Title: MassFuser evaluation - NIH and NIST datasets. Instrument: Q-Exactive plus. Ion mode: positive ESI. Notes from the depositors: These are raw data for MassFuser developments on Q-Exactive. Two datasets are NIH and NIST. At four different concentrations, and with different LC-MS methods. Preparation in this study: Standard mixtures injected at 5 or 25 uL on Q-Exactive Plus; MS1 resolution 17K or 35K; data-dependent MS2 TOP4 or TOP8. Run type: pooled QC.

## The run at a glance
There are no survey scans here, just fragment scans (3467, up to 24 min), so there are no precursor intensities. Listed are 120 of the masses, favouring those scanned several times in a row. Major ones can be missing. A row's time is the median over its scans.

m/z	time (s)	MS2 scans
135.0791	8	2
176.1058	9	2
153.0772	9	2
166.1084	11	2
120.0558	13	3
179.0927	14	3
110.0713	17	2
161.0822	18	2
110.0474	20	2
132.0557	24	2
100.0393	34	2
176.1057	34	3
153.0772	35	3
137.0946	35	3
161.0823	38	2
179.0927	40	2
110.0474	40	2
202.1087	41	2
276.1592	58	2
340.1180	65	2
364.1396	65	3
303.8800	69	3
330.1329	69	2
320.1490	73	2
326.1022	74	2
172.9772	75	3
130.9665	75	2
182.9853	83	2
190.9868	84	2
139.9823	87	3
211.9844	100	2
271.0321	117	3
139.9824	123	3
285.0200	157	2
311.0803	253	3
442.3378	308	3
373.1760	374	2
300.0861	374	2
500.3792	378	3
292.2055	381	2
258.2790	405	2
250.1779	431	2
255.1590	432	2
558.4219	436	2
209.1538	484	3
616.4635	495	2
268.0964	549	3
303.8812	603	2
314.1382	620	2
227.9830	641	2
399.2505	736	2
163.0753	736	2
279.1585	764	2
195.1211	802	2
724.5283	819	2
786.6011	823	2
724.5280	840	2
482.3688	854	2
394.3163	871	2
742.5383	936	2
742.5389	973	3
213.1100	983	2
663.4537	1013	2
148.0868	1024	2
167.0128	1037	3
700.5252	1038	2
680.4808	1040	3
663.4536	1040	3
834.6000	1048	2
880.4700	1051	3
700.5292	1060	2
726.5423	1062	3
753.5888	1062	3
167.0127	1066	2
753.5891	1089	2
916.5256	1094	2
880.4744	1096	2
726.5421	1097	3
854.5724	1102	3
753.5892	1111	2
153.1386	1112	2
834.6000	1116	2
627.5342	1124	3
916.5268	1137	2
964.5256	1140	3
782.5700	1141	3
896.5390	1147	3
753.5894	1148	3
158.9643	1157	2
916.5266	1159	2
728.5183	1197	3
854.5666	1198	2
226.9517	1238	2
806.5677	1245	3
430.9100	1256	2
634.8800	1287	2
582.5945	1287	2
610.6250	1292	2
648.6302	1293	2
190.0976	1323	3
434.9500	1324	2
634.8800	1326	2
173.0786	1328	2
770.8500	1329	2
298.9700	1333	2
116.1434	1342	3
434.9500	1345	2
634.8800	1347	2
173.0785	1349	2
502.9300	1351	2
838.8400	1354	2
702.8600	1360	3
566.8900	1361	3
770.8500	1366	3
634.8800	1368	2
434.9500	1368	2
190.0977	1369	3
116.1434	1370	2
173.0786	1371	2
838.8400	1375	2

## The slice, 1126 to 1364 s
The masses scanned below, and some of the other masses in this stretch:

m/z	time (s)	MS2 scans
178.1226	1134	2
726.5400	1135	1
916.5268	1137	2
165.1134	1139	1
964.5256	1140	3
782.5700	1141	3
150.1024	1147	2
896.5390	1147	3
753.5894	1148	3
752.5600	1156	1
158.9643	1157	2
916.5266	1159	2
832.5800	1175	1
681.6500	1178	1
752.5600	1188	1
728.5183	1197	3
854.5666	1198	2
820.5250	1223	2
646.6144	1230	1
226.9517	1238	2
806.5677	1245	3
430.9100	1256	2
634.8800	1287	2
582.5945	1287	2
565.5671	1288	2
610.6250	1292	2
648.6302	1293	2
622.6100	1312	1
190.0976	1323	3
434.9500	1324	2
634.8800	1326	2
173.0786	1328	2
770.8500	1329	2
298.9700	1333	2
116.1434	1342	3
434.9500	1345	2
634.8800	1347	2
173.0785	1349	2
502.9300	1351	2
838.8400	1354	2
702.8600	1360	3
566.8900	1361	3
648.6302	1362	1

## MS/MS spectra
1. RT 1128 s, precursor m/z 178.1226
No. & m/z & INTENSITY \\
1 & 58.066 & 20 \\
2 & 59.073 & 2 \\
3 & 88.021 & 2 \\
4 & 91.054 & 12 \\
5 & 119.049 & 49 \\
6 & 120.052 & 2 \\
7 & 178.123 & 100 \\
Ion formula C11H16NO+; adduct and structure open. Estimated probability 1.00.
Peak formulas, by exact mass: m/z 178.123 C11H16NO+ (precursor); m/z 119.049 C8H7O+ (loss of C3H9N); m/z 91.054 C7H7+ (loss of C4H9NO); m/z 58.066 C3H8N+
Structure candidates for C11H16NO [M]+, most likely first: (3-formylphenyl)methyl-trimethylazanium, C[N+](C)(C)Cc1cccc(C=O)c1 (18%); (2-formylphenyl)methyl-trimethylazanium, C[N+](C)(C)Cc1ccccc1C=O (18%); trimethyl(phenacyl)azanium, C[N+](C)(C)CC(=O)c1ccccc1 (16%); (4-formylphenyl)methyl-trimethylazanium, C[N+](C)(C)Cc1ccc(C=O)cc1 (4%); something else (44%)

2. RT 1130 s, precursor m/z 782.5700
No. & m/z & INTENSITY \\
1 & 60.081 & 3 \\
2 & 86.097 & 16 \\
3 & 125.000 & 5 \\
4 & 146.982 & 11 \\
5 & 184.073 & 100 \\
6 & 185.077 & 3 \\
Ion formula C42H82NNaO8P+; adduct and structure open. Estimated probability 0.95.
Peak formulas, by exact mass: m/z 146.982 C2H5NaO4P+; m/z 86.097 C5H12N+

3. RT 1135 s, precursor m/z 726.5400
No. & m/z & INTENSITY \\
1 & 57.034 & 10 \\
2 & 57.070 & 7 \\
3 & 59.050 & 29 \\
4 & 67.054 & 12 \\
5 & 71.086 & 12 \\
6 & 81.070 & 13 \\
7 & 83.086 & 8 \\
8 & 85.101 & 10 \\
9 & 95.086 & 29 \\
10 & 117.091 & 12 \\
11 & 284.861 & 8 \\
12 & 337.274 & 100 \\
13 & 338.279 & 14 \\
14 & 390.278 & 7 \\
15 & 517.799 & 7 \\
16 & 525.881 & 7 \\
Ion formula C41H77NO7P+; adduct and structure open. Estimated probability 1.00.
Peak formulas, by exact mass: m/z 337.274 C21H37O3+; m/z 117.091 C6H13O2+; m/z 95.086 C7H11+; m/z 85.101 C6H13+; m/z 83.086 C6H11+; m/z 81.070 C6H9+; m/z 71.086 C5H11+; m/z 67.054 C5H7+; m/z 59.050 C3H7O+; m/z 57.070 C4H9+; m/z 57.034 C3H5O+

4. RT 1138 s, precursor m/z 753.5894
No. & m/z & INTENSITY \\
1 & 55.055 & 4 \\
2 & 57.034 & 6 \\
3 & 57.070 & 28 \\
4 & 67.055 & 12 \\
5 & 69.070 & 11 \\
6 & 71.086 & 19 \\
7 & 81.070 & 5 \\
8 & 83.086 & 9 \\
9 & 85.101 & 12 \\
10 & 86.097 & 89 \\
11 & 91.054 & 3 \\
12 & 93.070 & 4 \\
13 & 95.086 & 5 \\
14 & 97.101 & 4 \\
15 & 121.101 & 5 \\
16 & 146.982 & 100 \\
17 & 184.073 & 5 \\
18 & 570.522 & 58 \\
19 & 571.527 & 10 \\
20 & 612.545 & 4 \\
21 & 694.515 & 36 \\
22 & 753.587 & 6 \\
Lipid SM 36:1;O2 (C41H83N2O6P, [M+Na]+); chains and positions are not fixed. Estimated probability 0.90.
Peak formulas, by exact mass: m/z 753.587 C41H83N2NaO6P+ (precursor); m/z 694.515 C38H74NNaO6P+ (loss of C3H9N); m/z 146.982 C2H5NaO4P+; m/z 121.101 C9H13+; m/z 97.101 C7H13+; m/z 95.086 C7H11+; m/z 93.070 C7H9+; m/z 86.097 C5H12N+; m/z 85.101 C6H13+; m/z 83.086 C6H11+; m/z 81.070 C6H9+; m/z 71.086 C5H11+; m/z 69.070 C5H9+; m/z 67.055 C5H7+; m/z 57.070 C4H9+; m/z 57.034 C3H5O+

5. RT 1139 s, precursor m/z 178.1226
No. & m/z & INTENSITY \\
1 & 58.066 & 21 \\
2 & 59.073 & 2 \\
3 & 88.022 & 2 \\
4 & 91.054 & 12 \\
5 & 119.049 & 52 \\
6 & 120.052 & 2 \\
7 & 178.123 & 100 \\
Ion formula C11H16NO+; adduct and structure open. Estimated probability 1.00. Likely class: Benzene and substituted derivatives.
Peak formulas, by exact mass: m/z 178.123 C11H16NO+ (precursor); m/z 119.049 C8H7O+ (loss of C3H9N); m/z 91.054 C7H7+ (loss of C4H9NO); m/z 58.066 C3H8N+
Structure candidates for C11H16NO [M]+, most likely first: (3-formylphenyl)methyl-trimethylazanium, C[N+](C)(C)Cc1cccc(C=O)c1 (34%); (2-formylphenyl)methyl-trimethylazanium, C[N+](C)(C)Cc1ccccc1C=O (27%); trimethyl(phenacyl)azanium, C[N+](C)(C)CC(=O)c1ccccc1 (16%); (4-formylphenyl)methyl-trimethylazanium, C[N+](C)(C)Cc1ccc(C=O)cc1 (4%); something else (19%)

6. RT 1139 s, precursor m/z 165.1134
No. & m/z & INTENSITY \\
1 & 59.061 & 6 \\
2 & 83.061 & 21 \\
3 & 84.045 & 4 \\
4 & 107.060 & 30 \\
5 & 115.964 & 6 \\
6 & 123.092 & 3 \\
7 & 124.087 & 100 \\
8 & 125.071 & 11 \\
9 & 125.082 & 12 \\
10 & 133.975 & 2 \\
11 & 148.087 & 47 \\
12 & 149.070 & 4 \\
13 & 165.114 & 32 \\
Ion formula C8H13N4+; adduct and structure open. Estimated probability 1.00.
Peak formulas, by exact mass: m/z 165.114 C8H13N4+ (precursor); m/z 148.087 C8H10N3+ (loss of NH3); m/z 125.082 C5H9N4+ (loss of C3H4); m/z 124.087 C6H10N3+ (loss of C2H3N); m/z 107.060 C6H7N2+ (loss of C2H6N2); m/z 83.061 C4H7N2+ (loss of C4H6N2); m/z 59.061 C2H7N2+

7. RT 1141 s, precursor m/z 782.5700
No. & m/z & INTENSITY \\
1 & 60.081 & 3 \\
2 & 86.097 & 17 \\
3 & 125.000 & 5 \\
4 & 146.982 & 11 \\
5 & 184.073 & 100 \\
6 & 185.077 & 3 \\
Ion formula C42H82NNaO8P+; adduct and structure open. Estimated probability 0.95.
Peak formulas, by exact mass: m/z 146.982 C2H5NaO4P+; m/z 86.097 C5H12N+

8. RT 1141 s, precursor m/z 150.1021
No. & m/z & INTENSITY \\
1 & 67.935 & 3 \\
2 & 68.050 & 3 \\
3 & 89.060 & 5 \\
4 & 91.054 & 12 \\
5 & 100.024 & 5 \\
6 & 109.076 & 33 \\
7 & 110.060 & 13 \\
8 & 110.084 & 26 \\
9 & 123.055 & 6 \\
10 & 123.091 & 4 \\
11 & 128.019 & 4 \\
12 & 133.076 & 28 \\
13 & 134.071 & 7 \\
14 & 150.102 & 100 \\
Ion formula C8H12N3+; adduct and structure open. Estimated probability 1.00.
Peak formulas, by exact mass: m/z 150.102 C8H12N3+ (precursor); m/z 134.071 C7H8N3+ (loss of CH4); m/z 133.076 C8H9N2+ (loss of NH3); m/z 123.091 C7H11N2+ (loss of HCN); m/z 109.076 C6H9N2+ (loss of C2H3N); m/z 91.054 C7H7+ (loss of CH5N3); m/z 68.050 C4H6N+ (loss of C4H6N2)

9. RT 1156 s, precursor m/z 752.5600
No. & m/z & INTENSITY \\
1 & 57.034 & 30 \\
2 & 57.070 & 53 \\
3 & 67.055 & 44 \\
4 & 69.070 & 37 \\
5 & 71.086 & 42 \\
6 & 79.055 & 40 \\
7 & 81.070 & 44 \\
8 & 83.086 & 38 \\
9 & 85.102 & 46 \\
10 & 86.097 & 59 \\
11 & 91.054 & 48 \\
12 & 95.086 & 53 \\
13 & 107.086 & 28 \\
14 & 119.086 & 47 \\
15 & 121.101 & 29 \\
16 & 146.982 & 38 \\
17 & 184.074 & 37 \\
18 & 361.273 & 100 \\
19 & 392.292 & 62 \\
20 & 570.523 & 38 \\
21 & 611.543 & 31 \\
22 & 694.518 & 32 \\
Ion formula C43H79NO7P+; adduct and structure open. Estimated probability 0.98. Likely class: Glycerophospholipids.
Peak formulas, by exact mass: m/z 694.518 C40H73NO6P+ (loss of C3H6O); m/z 611.543 C41H71O3+; m/z 570.523 C38H68NO2+; m/z 392.292 C20H43NO4P+; m/z 361.273 C23H37O3+; m/z 184.074 C5H15NO4P+; m/z 121.101 C9H13+; m/z 119.086 C9H11+; m/z 107.086 C8H11+; m/z 95.086 C7H11+; m/z 91.054 C7H7+; m/z 86.097 C5H12N+; m/z 85.102 C6H13+; m/z 83.086 C6H11+; m/z 81.070 C6H9+; m/z 79.055 C6H7+; m/z 71.086 C5H11+; m/z 69.070 C5H9+; m/z 67.055 C5H7+; m/z 57.070 C4H9+; m/z 57.034 C3H5O+

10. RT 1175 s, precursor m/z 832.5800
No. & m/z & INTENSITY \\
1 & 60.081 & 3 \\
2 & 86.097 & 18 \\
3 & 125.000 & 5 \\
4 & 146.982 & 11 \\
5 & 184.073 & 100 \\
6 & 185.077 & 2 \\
Ion C48H83NO8P+, likely [M+H]+ of C48H82NO8P; structure open. Estimated probability 0.99. Likely class: Glycerophospholipids.
Peak formulas, by exact mass: m/z 184.073 C5H15NO4P+; m/z 125.000 C2H6O4P+; m/z 86.097 C5H12N+

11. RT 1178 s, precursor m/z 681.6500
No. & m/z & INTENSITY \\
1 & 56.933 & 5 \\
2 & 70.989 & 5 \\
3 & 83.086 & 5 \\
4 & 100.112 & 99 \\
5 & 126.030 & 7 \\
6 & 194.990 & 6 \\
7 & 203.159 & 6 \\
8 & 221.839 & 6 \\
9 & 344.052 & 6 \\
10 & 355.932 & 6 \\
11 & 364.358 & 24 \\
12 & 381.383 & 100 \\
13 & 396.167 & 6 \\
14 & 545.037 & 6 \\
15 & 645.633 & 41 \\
Ion C42H85N2O4+, likely [M+H]+ of C42H84N2O4; structure open. Estimated probability 0.97. Likely class: Fatty Acyls.
Peak formulas, by exact mass: m/z 645.633 C42H81N2O2+ (loss of 2 H2O); m/z 381.383 C24H49N2O+; m/z 364.358 C24H46NO+; m/z 100.112 C6H14N+; m/z 83.086 C6H11+
Structure candidates for C42H84N2O4 [M+H]+, most likely first: CCCCCCC(O)CCCCCCCCCCC(=O)NCCCCCCNC(=O)CCCCCCCCCCC(O)CCCCCC (57%); something else (43%)

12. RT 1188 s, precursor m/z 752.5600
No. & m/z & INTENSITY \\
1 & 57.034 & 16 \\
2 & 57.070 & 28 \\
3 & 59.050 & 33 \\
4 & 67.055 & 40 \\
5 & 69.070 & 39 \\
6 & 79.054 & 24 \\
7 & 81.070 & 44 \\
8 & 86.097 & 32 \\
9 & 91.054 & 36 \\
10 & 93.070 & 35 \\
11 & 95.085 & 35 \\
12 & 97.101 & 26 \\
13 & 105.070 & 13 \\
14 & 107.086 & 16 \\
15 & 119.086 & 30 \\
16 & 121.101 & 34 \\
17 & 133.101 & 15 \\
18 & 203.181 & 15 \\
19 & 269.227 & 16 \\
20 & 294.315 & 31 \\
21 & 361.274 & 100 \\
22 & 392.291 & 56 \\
Ion formula C43H79NO7P+; adduct and structure open. Estimated probability 0.99.
Peak formulas, by exact mass: m/z 392.291 C20H43NO4P+; m/z 361.274 C23H37O3+; m/z 294.315 C20H40N+; m/z 269.227 C20H29+; m/z 203.181 C15H23+; m/z 133.101 C10H13+; m/z 121.101 C9H13+; m/z 119.086 C9H11+; m/z 107.086 C8H11+; m/z 105.070 C8H9+; m/z 97.101 C7H13+; m/z 95.085 C7H11+; m/z 93.070 C7H9+; m/z 91.054 C7H7+; m/z 86.097 C5H12N+; m/z 81.070 C6H9+; m/z 79.054 C6H7+; m/z 69.070 C5H9+; m/z 67.055 C5H7+; m/z 59.050 C3H7O+; m/z 57.070 C4H9+; m/z 57.034 C3H5O+

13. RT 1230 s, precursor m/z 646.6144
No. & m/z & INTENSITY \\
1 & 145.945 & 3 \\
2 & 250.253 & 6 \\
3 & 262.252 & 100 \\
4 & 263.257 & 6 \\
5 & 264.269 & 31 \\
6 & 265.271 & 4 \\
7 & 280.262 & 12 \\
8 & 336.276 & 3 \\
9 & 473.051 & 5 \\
Ion C42H80NO3+, likely [M+H]+ of C42H79NO3; structure open. Estimated probability 0.97.
Peak formulas, by exact mass: m/z 280.262 C18H34NO+; m/z 264.269 C18H34N+; m/z 262.252 C18H32N+; m/z 250.253 C17H32N+

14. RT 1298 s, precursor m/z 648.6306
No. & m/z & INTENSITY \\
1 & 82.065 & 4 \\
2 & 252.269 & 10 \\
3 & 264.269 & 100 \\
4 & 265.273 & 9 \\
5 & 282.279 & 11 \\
The fragments point to ceramide: Cer 18:1;O2/24:1, C42H81NO3, [M+H]+. Double-bond positions are not determined.
Peak formulas, by exact mass: m/z 282.279 C18H36NO+; m/z 264.269 C18H34N+; m/z 252.269 C17H34N+

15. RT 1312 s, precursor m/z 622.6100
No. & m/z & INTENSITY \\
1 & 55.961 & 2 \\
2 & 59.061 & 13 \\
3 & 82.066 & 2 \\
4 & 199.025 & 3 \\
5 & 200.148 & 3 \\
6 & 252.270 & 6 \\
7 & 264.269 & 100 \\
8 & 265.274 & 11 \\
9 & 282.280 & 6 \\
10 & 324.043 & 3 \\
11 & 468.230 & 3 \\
Fragments are those of a ceramide. Mass fits Cer 18:1;O2/22:0, C40H79NO3, as [M+H]+.
Peak formulas, by exact mass: m/z 282.280 C18H36NO+; m/z 264.269 C18H34N+

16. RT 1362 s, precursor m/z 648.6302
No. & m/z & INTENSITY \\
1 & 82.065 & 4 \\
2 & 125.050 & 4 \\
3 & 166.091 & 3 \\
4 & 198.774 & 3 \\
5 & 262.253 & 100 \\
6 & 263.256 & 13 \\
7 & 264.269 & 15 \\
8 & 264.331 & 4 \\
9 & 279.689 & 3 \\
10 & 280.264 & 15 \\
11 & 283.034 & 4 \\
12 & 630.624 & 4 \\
Ion C42H82NO3+, likely [M+H]+ of C42H81NO3; structure open. Estimated probability 0.96.
Peak formulas, by exact mass: m/z 280.264 C18H34NO+; m/z 264.269 C18H34N+; m/z 262.253 C18H32N+

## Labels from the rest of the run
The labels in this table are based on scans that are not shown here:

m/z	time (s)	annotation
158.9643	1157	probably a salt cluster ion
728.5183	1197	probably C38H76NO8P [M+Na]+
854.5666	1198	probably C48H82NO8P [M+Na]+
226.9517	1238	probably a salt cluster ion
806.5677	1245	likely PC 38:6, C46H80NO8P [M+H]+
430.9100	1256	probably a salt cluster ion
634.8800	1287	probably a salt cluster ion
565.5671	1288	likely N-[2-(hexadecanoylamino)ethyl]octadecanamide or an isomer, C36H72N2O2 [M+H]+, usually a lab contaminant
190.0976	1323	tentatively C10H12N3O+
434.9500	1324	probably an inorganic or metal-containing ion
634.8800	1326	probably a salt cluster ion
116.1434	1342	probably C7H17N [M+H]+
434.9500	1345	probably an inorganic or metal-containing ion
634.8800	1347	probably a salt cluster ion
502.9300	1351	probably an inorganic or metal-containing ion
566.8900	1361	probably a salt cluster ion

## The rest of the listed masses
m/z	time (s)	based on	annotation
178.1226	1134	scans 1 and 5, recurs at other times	C11H16NO+ (perhaps background, or a peak's tail)
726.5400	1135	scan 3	C41H77NO7P+
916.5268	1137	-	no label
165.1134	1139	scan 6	C8H13N4+
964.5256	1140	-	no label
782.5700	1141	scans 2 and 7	C42H82NNaO8P+
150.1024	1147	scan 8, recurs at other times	C8H12N3+ (perhaps background, or a peak's tail)
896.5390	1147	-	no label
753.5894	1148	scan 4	SM 36:1;O2, C41H83N2O6P [M+Na]+
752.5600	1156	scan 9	C43H79NO7P+
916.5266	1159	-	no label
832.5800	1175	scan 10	probably C48H82NO8P [M+H]+
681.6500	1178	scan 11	probably C42H84N2O4 [M+H]+
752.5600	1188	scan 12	C43H79NO7P+
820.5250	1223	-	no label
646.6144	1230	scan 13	probably C42H79NO3 [M+H]+
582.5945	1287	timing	probably [M+NH4]+ of the molecule that gives 565.5671 (likely N-[2-(hexadecanoylamino)ethyl]octadecanamide or an isomer), usually a lab contaminant
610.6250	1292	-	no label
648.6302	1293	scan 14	Cer 18:1;O2/24:1, C42H81NO3 [M+H]+
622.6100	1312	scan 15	Cer 18:1;O2/22:0, C40H79NO3 [M+H]+
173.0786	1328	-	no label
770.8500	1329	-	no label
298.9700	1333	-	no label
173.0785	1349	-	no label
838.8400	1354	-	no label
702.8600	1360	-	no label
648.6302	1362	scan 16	probably C42H81NO3 [M+H]+

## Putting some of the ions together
- At 1288 s, 2 masses probably come from one molecule, likely N-[2-(hexadecanoylamino)ethyl]octadecanamide or an isomer (C36H72N2O2), usually a lab contaminant: 565.5671 [M+H]+ and 582.5945 [M+NH4]+.